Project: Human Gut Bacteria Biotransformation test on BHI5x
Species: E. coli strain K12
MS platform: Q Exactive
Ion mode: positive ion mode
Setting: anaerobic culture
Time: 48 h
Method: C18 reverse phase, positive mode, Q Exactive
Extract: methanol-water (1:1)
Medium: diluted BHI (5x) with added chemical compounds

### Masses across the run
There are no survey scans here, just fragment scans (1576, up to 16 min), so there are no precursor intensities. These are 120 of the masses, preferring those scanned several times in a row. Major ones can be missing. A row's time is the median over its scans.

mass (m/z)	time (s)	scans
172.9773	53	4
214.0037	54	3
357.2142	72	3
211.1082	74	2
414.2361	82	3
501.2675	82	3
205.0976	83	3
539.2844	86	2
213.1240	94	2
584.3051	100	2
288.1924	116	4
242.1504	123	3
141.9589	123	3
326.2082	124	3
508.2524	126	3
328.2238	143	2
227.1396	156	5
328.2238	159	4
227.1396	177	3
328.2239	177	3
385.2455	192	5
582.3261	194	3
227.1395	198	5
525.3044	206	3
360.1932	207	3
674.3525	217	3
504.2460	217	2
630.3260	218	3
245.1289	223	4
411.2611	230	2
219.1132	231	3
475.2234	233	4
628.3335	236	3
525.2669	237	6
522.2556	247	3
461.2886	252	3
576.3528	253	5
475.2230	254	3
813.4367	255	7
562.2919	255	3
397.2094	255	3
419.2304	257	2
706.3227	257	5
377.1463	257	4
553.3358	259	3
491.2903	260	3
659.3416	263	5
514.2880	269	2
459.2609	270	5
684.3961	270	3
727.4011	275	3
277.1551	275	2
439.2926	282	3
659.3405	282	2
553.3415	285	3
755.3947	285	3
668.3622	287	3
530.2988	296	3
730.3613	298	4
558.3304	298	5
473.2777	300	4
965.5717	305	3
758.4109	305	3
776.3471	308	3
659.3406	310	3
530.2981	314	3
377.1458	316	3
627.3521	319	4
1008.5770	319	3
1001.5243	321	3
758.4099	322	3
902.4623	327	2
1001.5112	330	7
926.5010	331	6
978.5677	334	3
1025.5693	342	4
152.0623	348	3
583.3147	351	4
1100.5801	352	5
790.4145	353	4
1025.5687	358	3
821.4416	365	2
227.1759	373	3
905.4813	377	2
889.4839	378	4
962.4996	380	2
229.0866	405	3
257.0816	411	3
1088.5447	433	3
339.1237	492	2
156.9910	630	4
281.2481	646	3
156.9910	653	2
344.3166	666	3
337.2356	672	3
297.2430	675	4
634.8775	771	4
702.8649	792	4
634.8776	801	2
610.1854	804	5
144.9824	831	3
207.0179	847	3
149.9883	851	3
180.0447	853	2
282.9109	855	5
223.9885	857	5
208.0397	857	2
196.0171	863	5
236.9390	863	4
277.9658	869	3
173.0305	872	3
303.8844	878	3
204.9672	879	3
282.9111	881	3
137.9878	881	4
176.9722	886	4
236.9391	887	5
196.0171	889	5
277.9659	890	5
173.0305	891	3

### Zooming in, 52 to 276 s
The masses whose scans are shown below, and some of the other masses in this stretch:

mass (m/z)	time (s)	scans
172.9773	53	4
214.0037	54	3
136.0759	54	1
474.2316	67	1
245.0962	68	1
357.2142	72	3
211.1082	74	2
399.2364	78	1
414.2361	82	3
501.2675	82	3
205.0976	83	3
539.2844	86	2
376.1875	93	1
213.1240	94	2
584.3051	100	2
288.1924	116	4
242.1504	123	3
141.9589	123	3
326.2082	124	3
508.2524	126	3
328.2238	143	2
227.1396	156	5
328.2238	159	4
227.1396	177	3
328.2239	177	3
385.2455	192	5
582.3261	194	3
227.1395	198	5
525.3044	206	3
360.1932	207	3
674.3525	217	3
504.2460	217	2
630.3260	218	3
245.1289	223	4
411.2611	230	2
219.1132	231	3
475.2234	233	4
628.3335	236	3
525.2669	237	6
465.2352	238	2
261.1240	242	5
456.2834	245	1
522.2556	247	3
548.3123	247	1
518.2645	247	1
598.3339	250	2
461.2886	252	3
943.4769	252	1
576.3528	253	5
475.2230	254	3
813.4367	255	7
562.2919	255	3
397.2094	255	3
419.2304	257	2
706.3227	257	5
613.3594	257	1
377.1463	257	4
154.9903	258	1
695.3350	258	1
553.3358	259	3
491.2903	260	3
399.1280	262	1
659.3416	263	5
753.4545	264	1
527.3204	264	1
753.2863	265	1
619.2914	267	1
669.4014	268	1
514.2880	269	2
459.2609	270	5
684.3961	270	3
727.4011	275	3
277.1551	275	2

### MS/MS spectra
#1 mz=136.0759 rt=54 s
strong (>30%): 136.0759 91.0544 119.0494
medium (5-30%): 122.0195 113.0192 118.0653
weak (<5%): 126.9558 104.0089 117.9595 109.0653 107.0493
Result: Composition C8H10NO+; not identified further. Possibly formed in the source. Confidence 1.00.
Assigned peaks:
- 91.0544 = C7H7+
- 118.0653 = C8H8N+
- 119.0494 = C8H7O+
- 136.0759 = precursor

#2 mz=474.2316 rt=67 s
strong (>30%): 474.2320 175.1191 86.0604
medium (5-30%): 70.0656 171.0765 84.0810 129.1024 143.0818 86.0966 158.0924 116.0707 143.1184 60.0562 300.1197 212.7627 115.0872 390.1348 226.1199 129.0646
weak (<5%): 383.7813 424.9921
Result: C18H32N7O8+; most likely C18H31N7O8 as [M+H]+. No structure assigned. Confidence 0.92.
Assigned peaks:
- 70.0656 = C4H8N+
- 84.0810 = C5H10N+
- 86.0604 = C4H8NO+
- 86.0966 = C5H12N+
- 115.0872 = C5H11N2O+
- 116.0707 = C5H10NO2+
- 129.1024 = C6H13N2O+
- 143.0818 = C6H11N2O2+
- 143.1184 = C7H15N2O+
- 158.0924 = C6H12N3O2+
- 171.0765 = C7H11N2O3+
- 175.1191 = C6H15N4O2+
- 226.1199 = C10H16N3O3+
- 300.1197 = C12H18N3O6+
- 474.2320 = precursor

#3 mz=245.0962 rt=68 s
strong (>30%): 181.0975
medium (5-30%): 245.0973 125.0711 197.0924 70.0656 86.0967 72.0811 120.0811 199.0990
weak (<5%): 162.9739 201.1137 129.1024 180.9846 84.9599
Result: C10H17N2O3S+; most likely C10H16N2O3S as [M+H]+. No structure assigned. Confidence 0.95.
Structure candidates for C10H16N2O3S [M+H]+, most likely first:
- Cyclo(L-Pro-OMet), C[S+]([O-])CCC1NC(=O)C2CCCN2C1=O 50%
- none of these 50%
Assigned peaks:
- 70.0656 = C4H8N+
- 72.0811 = C4H10N+
- 86.0967 = C5H12N+
- 120.0811 = C8H10N+
- 125.0711 = C6H9N2O+
- 181.0975 = C9H13N2O2+
- 197.0924 = C9H13N2O3+
- 245.0973 = precursor

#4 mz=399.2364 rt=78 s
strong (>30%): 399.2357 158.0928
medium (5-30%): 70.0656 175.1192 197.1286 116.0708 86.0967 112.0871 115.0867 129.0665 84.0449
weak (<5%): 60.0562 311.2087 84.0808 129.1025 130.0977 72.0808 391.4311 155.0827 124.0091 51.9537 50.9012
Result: C17H31N6O5+; most likely C17H30N6O5 as [M+H]+. No structure assigned. Confidence 0.97.
Structure candidates for C17H30N6O5 [M+H]+, most likely first:
- CC(C)CC(NC(=O)C1CCC(=O)N1)C(=O)NC(CCCN=C(N)N)C(=O)O 45%
- Pyroglutamylisoleucylarginine, CCC(C)C(NC(=O)C1CCC(=O)N1)C(=O)NC(CCCN=C(N)N)C(=O)O 12%
- none of these 43%
Assigned peaks:
- 70.0656 = C4H8N+
- 72.0808 = C4H10N+
- 84.0449 = C4H6NO+
- 84.0808 = C5H10N+
- 86.0967 = C5H12N+
- 112.0871 = C5H10N3+
- 115.0867 = C5H11N2O+
- 116.0708 = C5H10NO2+
- 129.0665 = C5H9N2O2+
- 129.1025 = C6H13N2O+
- 130.0977 = C5H12N3O+
- 155.0827 = C7H11N2O2+
- 158.0928 = C6H12N3O2+
- 175.1192 = C6H15N4O2+
- 197.1286 = C10H17N2O2+
- 311.2087 = C15H27N4O3+
- 399.2357 = precursor

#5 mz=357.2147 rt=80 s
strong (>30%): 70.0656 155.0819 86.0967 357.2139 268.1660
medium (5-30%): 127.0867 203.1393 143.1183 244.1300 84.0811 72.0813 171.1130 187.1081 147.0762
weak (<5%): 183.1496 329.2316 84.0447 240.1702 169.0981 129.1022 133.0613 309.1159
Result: C16H29N4O5+; most likely C16H28N4O5 as [M+H]+. No structure assigned. Confidence 0.99. Class: Polypeptides.
Structure candidates for C16H28N4O5 [M+H]+, most likely first:
- CCC(C)C(NC(=O)CNC(=O)C1CCCN1)C(=O)NC(C)C(=O)O (in silico) 8%
- CC(C)CC(NC(=O)CNC(=O)C1CCCN1)C(=O)NC(C)C(=O)O (in silico) 3%
- none of these 89%
Assigned peaks:
- 70.0656 = C4H8N+
- 72.0813 = C4H10N+
- 84.0447 = C4H6NO+
- 84.0811 = C5H10N+
- 86.0967 = C5H12N+
- 127.0867 = C6H11N2O+
- 129.1022 = C6H13N2O+
- 143.1183 = C7H15N2O+
- 147.0762 = C5H11N2O3+
- 155.0819 = C7H11N2O2+
- 169.0981 = C8H13N2O2+
- 171.1130 = C8H15N2O2+
- 183.1496 = C10H19N2O+
- 187.1081 = C8H15N2O3+
- 203.1393 = C9H19N2O3+
- 240.1702 = C12H22N3O2+
- 244.1300 = C10H18N3O4+
- 268.1660 = C13H22N3O3+
- 357.2139 = precursor

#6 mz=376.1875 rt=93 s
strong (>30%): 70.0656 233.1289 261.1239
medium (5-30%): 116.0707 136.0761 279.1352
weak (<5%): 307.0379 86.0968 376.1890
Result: C19H26N3O5+; most likely C19H25N3O5 as [M+H]+. No structure assigned. Confidence 0.99.
Structure candidates for C19H25N3O5 [M+H]+, most likely first:
- Pro-Tyr-Pro, O=C(NC(Cc1ccc(O)cc1)C(=O)N1CCCC1C(=O)O)C1CCCN1 46%
- Tyr-Pro-Pro, NC(Cc1ccc(O)cc1)C(=O)N1CCCC1C(=O)N1CCCC1C(=O)O 6%
- none of these 48%
Assigned peaks:
- 70.0656 = C4H8N+
- 116.0707 = C5H10NO2+
- 136.0761 = C8H10NO+
- 233.1289 = C13H17N2O2+
- 261.1239 = C14H17N2O3+
- 279.1352 = C14H19N2O4+
- 376.1890 = precursor

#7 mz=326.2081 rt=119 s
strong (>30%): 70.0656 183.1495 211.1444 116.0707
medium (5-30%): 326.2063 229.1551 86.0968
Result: C16H28N3O4+; most likely C16H27N3O4 as [M+H]+. No structure assigned. Confidence 1.00. Class: Carboxylic acids and derivatives.
Structure candidates for C16H27N3O4 [M+H]+, most likely first:
- Pro-Leu-Pro, CC(C)CC(NC(=O)C1CCCN1)C(=O)N1CCCC1C(=O)O 21%
- Pro-Ile-Pro, CCC(C)C(NC(=O)C1CCCN1)C(=O)N1CCCC1C(=O)O 18%
- none of these 61%
Assigned peaks:
- 70.0656 = C4H8N+
- 86.0968 = C5H12N+
- 116.0707 = C5H10NO2+
- 183.1495 = C10H19N2O+
- 211.1444 = C11H19N2O2+
- 229.1551 = C11H21N2O3+
- 326.2063 = precursor

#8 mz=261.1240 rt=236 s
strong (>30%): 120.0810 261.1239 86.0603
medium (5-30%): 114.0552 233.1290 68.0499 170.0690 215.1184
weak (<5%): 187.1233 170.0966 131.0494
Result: Composition C14H17N2O3+; not identified further. Possibly formed in the source. Confidence 1.00.
Assigned peaks:
- 68.0499 = C4H6N+
- 86.0603 = C4H8NO+
- 114.0552 = C5H8NO2+
- 120.0810 = C8H10N+
- 215.1184 = C13H15N2O+
- 233.1290 = C13H17N2O2+
- 261.1239 = precursor

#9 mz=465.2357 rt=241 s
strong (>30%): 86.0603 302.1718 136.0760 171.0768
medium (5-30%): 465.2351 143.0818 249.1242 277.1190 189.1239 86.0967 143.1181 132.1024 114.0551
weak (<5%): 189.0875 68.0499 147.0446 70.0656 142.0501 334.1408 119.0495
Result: C22H33N4O7+; most likely C22H32N4O7 as [M+H]+. No structure assigned. Confidence 1.00. Class: Carboxylic acids and derivatives.
Assigned peaks:
- 68.0499 = C4H6N+
- 70.0656 = C4H8N+
- 86.0603 = C4H8NO+
- 86.0967 = C5H12N+
- 114.0551 = C5H8NO2+
- 132.1024 = C6H14NO2+
- 136.0760 = C8H10NO+
- 143.0818 = C6H11N2O2+
- 143.1181 = C7H15N2O+
- 147.0446 = C9H7O2+
- 171.0768 = C7H11N2O3+
- 189.0875 = C7H13N2O4+
- 189.1239 = C8H17N2O3+
- 249.1242 = C13H17N2O3+
- 277.1190 = C14H17N2O4+
- 302.1718 = C13H24N3O5+
- 465.2351 = precursor

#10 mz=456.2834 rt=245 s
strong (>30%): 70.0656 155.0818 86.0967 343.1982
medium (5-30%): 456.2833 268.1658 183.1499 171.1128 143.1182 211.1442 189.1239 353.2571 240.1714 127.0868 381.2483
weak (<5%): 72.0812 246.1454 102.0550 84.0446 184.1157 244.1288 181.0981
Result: C21H38N5O6+; most likely C21H37N5O6 as [M+H]+. No structure assigned. Confidence 0.99.
Assigned peaks:
- 70.0656 = C4H8N+
- 72.0812 = C4H10N+
- 86.0967 = C5H12N+
- 127.0868 = C6H11N2O+
- 143.1182 = C7H15N2O+
- 155.0818 = C7H11N2O2+
- 171.1128 = C8H15N2O2+
- 183.1499 = C10H19N2O+
- 189.1239 = C8H17N2O3+
- 211.1442 = C11H19N2O2+
- 240.1714 = C12H22N3O2+
- 268.1658 = C13H22N3O3+
- 343.1982 = C15H27N4O5+
- 456.2833 = precursor

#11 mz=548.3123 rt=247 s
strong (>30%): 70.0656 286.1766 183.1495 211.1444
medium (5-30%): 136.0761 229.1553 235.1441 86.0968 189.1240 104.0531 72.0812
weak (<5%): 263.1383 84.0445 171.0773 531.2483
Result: By mass alone: 136.0761 C8H10NO+, 86.0968 C5H12N+, 72.0812 C4H10N+, 70.0656 C4H8N+. Possible markers: 136.0761 (tyrosine immonium), 70.0656 (proline immonium).

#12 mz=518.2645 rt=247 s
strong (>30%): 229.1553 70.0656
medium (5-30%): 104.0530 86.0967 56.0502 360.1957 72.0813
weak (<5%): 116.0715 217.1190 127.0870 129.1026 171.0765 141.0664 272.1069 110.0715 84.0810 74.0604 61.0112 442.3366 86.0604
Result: C22H40N5O7S+; most likely C22H39N5O7S as [M+H]+. No structure assigned. Confidence 0.99.
Assigned peaks:
- 56.0502 = C3H6N+
- 70.0656 = C4H8N+
- 72.0813 = C4H10N+
- 86.0967 = C5H12N+
- 104.0530 = C4H10NS+
- 116.0715 = C5H10NO2+
- 229.1553 = C11H21N2O3+
- 360.1957 = C16H30N3O4S+

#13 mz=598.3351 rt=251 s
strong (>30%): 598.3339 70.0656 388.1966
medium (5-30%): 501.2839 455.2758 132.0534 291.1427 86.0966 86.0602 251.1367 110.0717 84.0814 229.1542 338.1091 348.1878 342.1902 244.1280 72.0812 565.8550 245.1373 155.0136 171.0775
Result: C28H45N7NaO6+; most likely C28H45N7O6 as [M+Na]+. No structure assigned. Confidence 0.87. Class: Polypeptides.
Structure candidates for C28H45N7O6 [M+Na]+, most likely first:
- CC(C)CC(NC(=O)C1CCCN1C(=O)C(CC(C)C)NC(=O)C(N)Cc1cnc[nH]1)C(=O)N1CCCC1C(=O)O 8%
- CCC(C)C(NC(=O)C1CCCN1C(=O)C(NC(=O)C(N)Cc1cnc[nH]1)C(C)CC)C(=O)N1CCCC1C(=O)O (in silico) 4%
- none of these 88%
Assigned peaks:
- 70.0656 = C4H8N+
- 72.0812 = C4H10N+
- 84.0814 = C5H10N+
- 86.0602 = C4H8NO+
- 86.0966 = C5H12N+
- 110.0717 = C5H8N3+
- 132.0534 = C5H7N3Na+
- 229.1542 = C11H21N2O3+
- 251.1367 = C11H20N2NaO3+
- 338.1091 = C13H16N5O6+
- 348.1878 = C13H26N5O6+
- 388.1966 = C17H27N5NaO4+
- 455.2758 = C22H36N6NaO3+
- 501.2839 = C25H37N6O5+
- 598.3339 = precursor

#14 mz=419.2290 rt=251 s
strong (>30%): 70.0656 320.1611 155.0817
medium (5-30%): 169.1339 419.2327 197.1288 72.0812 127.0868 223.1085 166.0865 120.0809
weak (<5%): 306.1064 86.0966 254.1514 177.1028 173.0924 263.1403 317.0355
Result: C21H31N4O5+; most likely C21H30N4O5 as [M+H]+. No structure assigned. Confidence 0.94.
Structure candidates for C21H30N4O5 [M+H]+, most likely first:
- CC(C)C(NC(=O)C1CCCN1C(=O)CN)C(=O)NC(Cc1ccccc1)C(=O)O (in silico) 16%
- none of these 84%
Assigned peaks:
- 70.0656 = C4H8N+
- 72.0812 = C4H10N+
- 120.0809 = C8H10N+
- 127.0868 = C6H11N2O+
- 155.0817 = C7H11N2O2+
- 166.0865 = C9H12NO2+
- 169.1339 = C9H17N2O+
- 197.1288 = C10H17N2O2+
- 223.1085 = C11H15N2O3+
- 320.1611 = C16H22N3O4+
- 419.2327 = precursor

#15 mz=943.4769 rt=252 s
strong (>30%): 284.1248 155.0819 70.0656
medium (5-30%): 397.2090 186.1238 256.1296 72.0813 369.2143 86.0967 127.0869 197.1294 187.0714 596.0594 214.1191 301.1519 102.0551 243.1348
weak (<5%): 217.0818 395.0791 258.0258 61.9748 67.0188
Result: C40H67N10O16+; most likely C40H66N10O16 as [M+H]+. No structure assigned. Confidence 0.73.
Assigned peaks:
- 67.0188 = C4H3O+
- 70.0656 = C4H8N+
- 72.0813 = C4H10N+
- 86.0967 = C5H12N+
- 102.0551 = C4H8NO2+
- 127.0869 = C6H11N2O+
- 155.0819 = C7H11N2O2+
- 186.1238 = C8H16N3O2+
- 187.0714 = C7H11N2O4+
- 197.1294 = C10H17N2O2+
- 214.1191 = C9H16N3O3+
- 217.0818 = C8H13N2O5+
- 256.1296 = C11H18N3O4+
- 284.1248 = C12H18N3O5+

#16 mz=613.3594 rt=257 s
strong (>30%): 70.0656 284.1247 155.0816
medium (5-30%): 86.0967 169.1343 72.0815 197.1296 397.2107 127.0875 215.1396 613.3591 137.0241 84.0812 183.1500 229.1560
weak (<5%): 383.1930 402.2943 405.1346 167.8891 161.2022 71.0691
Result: C28H49N6O9+; most likely C28H48N6O9 as [M+H]+. No structure assigned. Confidence 0.94.
Assigned peaks:
- 70.0656 = C4H8N+
- 72.0815 = C4H10N+
- 84.0812 = C5H10N+
- 86.0967 = C5H12N+
- 127.0875 = C6H11N2O+
- 137.0241 = C7H5O3+
- 155.0816 = C7H11N2O2+
- 169.1343 = C9H17N2O+
- 183.1500 = C10H19N2O+
- 197.1296 = C10H17N2O2+
- 215.1396 = C10H19N2O3+
- 229.1560 = C11H21N2O3+
- 284.1247 = C12H18N3O5+
- 383.1930 = C17H27N4O6+
- 397.2107 = C20H31NO7+•
- 613.3591 = precursor

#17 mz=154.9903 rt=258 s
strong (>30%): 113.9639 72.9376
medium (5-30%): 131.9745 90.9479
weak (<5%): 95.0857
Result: Likely inorganic or metal-containing ion. Confidence 0.80.

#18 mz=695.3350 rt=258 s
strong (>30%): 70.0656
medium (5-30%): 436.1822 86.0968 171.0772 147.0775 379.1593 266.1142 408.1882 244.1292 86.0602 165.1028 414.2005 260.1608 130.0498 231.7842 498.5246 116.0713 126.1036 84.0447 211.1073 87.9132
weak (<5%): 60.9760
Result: Ion formula probably C30H47N8O11+. Confidence 0.72.
Assigned peaks:
- 70.0656 = C4H8N+
- 84.0447 = C4H6NO+
- 86.0602 = C4H8NO+
- 86.0968 = C5H12N+
- 116.0713 = C5H10NO2+
- 126.1036 = C6H12N3+
- 130.0498 = C5H8NO3+
- 147.0775 = C5H11N2O3+
- 165.1028 = C9H13N2O+
- 171.0772 = C7H11N2O3+
- 211.1073 = C10H15N2O3+
- 244.1292 = C10H18N3O4+
- 260.1608 = C11H22N3O4+
- 266.1142 = C12H16N3O4+
- 379.1593 = C14H25N3O9+•

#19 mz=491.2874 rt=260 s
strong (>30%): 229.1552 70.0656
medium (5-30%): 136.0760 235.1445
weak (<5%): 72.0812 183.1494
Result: Ion formula probably C25H39N4O6+. Confidence 0.89.
Assigned peaks:
- 70.0656 = C4H8N+
- 136.0760 = C8H10NO+
- 229.1552 = C11H21N2O3+
- 235.1445 = C13H19N2O2+

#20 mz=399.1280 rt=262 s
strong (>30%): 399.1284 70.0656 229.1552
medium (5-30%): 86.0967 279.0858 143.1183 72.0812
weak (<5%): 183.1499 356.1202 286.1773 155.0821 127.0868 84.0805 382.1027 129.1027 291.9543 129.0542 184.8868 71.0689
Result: [M+Na]+ of C17H20N4O6, probably Riboflavin, Cc1cc2nc3c(=O)[nH]c(=O)nc-3n(CC(O)C(O)C(O)CO)c2cc1C. Confidence 0.89.
Structure candidates for C17H20N4O6 [M+Na]+, most likely first:
- Riboflavin, Cc1cc2nc3c(=O)[nH]c(=O)nc-3n(CC(O)C(O)C(O)CO)c2cc1C 89%
- none of these 11%
Assigned peaks:
- 70.0656 = C4H8N+
- 72.0812 = C4H10N+
- 84.0805 = C5H10N+
- 86.0967 = C5H12N+
- 127.0868 = C6H11N2O+
- 129.1027 = C6H13N2O+
- 143.1183 = C7H15N2O+
- 155.0821 = C7H11N2O2+
- 279.0858 = C13H12N4NaO2+
- 382.1027 = C17H17N3NaO6+
- 399.1284 = precursor

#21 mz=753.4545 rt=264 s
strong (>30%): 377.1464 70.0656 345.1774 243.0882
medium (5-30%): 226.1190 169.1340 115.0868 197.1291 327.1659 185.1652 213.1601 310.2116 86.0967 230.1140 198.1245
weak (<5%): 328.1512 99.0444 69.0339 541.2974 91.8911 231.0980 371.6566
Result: C35H61N8O10+; most likely C35H60N8O10 as [M+H]+. No structure assigned. This scan alone may not settle the call. Confidence 0.82.
Assigned peaks:
- 69.0339 = C4H5O+
- 70.0656 = C4H8N+
- 86.0967 = C5H12N+
- 99.0444 = C5H7O2+
- 115.0868 = C5H11N2O+
- 169.1340 = C9H17N2O+
- 185.1652 = C10H21N2O+
- 197.1291 = C10H17N2O2+
- 198.1245 = C9H16N3O2+
- 213.1601 = C11H21N2O2+
- 226.1190 = C10H16N3O3+
- 230.1140 = C9H16N3O4+
- 243.0882 = C12H11N4O2+
- 328.1512 = C14H22N3O6+
- 345.1774 = C14H25N4O6+
- 541.2974 = C24H41N6O8+

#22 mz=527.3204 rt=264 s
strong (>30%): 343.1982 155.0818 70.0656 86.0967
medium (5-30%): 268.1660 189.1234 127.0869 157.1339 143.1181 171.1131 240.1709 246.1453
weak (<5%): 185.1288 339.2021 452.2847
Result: C24H43N6O7+; most likely C24H42N6O7 as [M+H]+. No structure assigned. Confidence 0.84.
Assigned peaks:
- 70.0656 = C4H8N+
- 86.0967 = C5H12N+
- 127.0869 = C6H11N2O+
- 143.1181 = C7H15N2O+
- 155.0818 = C7H11N2O2+
- 157.1339 = C8H17N2O+
- 171.1131 = C8H15N2O2+
- 189.1234 = C8H17N2O3+
- 240.1709 = C12H22N3O2+
- 246.1453 = C10H20N3O4+
- 268.1660 = C13H22N3O3+
- 343.1982 = C15H27N4O5+

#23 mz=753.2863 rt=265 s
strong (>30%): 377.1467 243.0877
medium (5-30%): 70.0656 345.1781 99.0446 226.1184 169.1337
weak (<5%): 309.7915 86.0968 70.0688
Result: Appears at about the same time as scan 20, and together they fit one molecule, C17H20N4O6, as [M+Na]+ there and [2M+H]+ here. Going by this scan only: The ion at 377.1467 would be the monomer if this is a proton-bound dimer. By mass alone: 169.1337 C9H17N2O+, 99.0446 C5H7O2+, 70.0656 C4H8N+. Possible markers: 70.0656 (proline immonium).

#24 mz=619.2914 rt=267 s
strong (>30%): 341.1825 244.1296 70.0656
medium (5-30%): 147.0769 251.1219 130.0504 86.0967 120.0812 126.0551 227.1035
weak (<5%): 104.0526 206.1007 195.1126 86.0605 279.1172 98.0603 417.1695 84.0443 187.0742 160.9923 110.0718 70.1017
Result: C29H43N6O7S+; most likely C29H42N6O7S as [M+H]+. No structure assigned. Confidence 0.99.
Structure candidates for C29H42N6O7S [M+H]+, most likely first:
- CSCCC(N)C(=O)NC(Cc1ccccc1)C(=O)N1CCCC1C(=O)N1CCCC1C(=O)NC(CCC(N)=O)C(=O)O (in silico) 23%
- none of these 77%
Assigned peaks:
- 70.0656 = C4H8N+
- 86.0605 = C4H8NO+
- 86.0967 = C5H12N+
- 104.0526 = C4H10NS+
- 120.0812 = C8H10N+
- 126.0551 = C6H8NO2+
- 130.0504 = C5H8NO3+
- 147.0769 = C5H11N2O3+
- 195.1126 = C10H15N2O2+
- 206.1007 = C12H16NS+
- 244.1296 = C10H18N3O4+
- 251.1219 = C13H19N2OS+
- 341.1825 = C15H25N4O5+

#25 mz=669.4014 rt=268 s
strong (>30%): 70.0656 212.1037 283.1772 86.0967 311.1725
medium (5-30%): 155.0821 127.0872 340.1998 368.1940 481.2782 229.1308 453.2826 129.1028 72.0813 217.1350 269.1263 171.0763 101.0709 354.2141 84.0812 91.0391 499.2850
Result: Ion formula probably C31H54N7O9+. The selected precursor is its M+1 isotope peak. Confidence 0.65.

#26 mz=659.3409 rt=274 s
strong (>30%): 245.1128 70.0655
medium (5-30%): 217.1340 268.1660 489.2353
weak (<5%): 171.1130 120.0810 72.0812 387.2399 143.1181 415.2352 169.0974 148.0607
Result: Tentatively CC(NC(=O)C(N)C(C)C)C(=O)N1CCCC1C(=O)NC(Cc1ccccc1)C(=O)N1CCCC1C(=O)NC(CCC(=O)O)C(=O)O or a related isomer (C32H46N6O9, [M+H]+). Confidence 0.65.
Assigned peaks:
- 70.0655 = C4H8N+
- 72.0812 = C4H10N+
- 120.0810 = C8H10N+
- 171.1130 = C8H15N2O2+
- 217.1340 = C13H17N2O+
- 245.1128 = C10H17N2O5+
- 268.1660 = C13H22N3O3+
- 489.2353 = C24H33N4O7+

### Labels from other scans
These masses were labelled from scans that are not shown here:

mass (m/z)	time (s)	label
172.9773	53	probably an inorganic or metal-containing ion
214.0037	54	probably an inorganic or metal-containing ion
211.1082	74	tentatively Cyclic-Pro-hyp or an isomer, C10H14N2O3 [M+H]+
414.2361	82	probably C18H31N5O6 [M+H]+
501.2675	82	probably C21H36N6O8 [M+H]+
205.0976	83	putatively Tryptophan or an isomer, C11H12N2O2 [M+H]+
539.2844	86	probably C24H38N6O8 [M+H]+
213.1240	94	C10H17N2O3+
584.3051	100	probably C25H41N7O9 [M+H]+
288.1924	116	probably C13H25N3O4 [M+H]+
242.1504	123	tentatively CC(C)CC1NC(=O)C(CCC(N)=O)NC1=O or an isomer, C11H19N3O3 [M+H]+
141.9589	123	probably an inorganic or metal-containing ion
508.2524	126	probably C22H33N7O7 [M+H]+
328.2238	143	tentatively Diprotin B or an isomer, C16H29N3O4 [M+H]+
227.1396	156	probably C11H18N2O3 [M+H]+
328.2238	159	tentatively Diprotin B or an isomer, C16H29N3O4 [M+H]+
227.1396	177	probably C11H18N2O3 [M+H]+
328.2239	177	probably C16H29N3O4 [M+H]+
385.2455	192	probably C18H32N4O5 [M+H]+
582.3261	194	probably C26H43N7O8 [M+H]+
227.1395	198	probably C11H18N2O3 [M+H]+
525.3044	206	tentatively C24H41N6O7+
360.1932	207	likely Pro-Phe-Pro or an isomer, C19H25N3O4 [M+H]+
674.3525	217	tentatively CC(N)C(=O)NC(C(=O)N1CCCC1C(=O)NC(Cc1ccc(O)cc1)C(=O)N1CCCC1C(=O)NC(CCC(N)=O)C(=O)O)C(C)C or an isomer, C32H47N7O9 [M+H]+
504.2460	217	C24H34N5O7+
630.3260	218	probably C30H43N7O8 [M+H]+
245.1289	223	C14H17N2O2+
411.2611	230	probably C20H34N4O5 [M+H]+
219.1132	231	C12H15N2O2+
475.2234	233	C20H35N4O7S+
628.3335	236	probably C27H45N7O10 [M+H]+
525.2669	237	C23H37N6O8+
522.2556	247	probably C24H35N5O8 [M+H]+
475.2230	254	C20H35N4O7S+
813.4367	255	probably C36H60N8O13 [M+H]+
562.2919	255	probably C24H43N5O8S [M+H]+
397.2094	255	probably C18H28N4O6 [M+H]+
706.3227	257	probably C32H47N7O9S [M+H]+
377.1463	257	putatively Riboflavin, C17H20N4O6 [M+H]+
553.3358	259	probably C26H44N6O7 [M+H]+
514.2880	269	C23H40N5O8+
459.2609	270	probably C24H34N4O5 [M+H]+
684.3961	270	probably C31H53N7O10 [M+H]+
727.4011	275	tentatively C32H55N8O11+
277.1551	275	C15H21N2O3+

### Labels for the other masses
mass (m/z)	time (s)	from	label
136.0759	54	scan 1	C8H10NO+
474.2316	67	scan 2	probably C18H31N7O8 [M+H]+
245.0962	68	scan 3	probably C10H16N2O3S [M+H]+
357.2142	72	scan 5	probably C16H28N4O5 [M+H]+
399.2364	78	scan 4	probably C17H30N6O5 [M+H]+
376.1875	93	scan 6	probably C19H25N3O5 [M+H]+
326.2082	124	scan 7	probably C16H27N3O4 [M+H]+
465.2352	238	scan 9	probably C22H32N4O7 [M+H]+
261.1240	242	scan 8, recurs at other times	C14H17N2O3+ (perhaps background, or a peak's tail)
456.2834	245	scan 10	probably C21H37N5O6 [M+H]+
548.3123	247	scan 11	no label
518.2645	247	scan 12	probably C22H39N5O7S [M+H]+
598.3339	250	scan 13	probably C28H45N7O6 [M+Na]+
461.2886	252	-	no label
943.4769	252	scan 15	probably C40H66N10O16 [M+H]+
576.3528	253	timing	probably [M+H]+ of the molecule that gives 598.3339 (C28H45N7O6)
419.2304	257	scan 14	probably C21H30N4O5 [M+H]+
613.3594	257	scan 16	probably C28H48N6O9 [M+H]+
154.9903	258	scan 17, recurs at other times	probably an inorganic or metal-containing ion (perhaps background, or a peak's tail)
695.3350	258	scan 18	tentatively C30H47N8O11+
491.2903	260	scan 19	tentatively C25H39N4O6+
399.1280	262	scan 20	likely Riboflavin, C17H20N4O6 [M+Na]+
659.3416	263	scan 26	tentatively CC(NC(=O)C(N)C(C)C)C(=O)N1CCCC1C(=O)NC(Cc1ccccc1)C(=O)N1CCCC1C(=O)NC(CCC(=O)O)C(=O)O or an isomer, C32H46N6O9 [M+H]+
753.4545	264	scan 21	probably C35H60N8O10 [M+H]+
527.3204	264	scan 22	probably C24H42N6O7 [M+H]+
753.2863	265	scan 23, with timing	probably [2M+H]+ of the molecule that gives 399.1280 (likely Riboflavin)
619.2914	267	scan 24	probably C29H42N6O7S [M+H]+
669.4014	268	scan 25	perhaps an isotope peak of C31H54N7O9+

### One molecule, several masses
- At 250 s, 2 masses probably come from one molecule, C28H45N7O6: 598.3339 [M+Na]+ and 576.3528 [M+H]+.
- At 262 s, 2 masses probably come from one molecule, likely Riboflavin (C17H20N4O6): 399.1280 [M+Na]+ and 753.2863 [2M+H]+.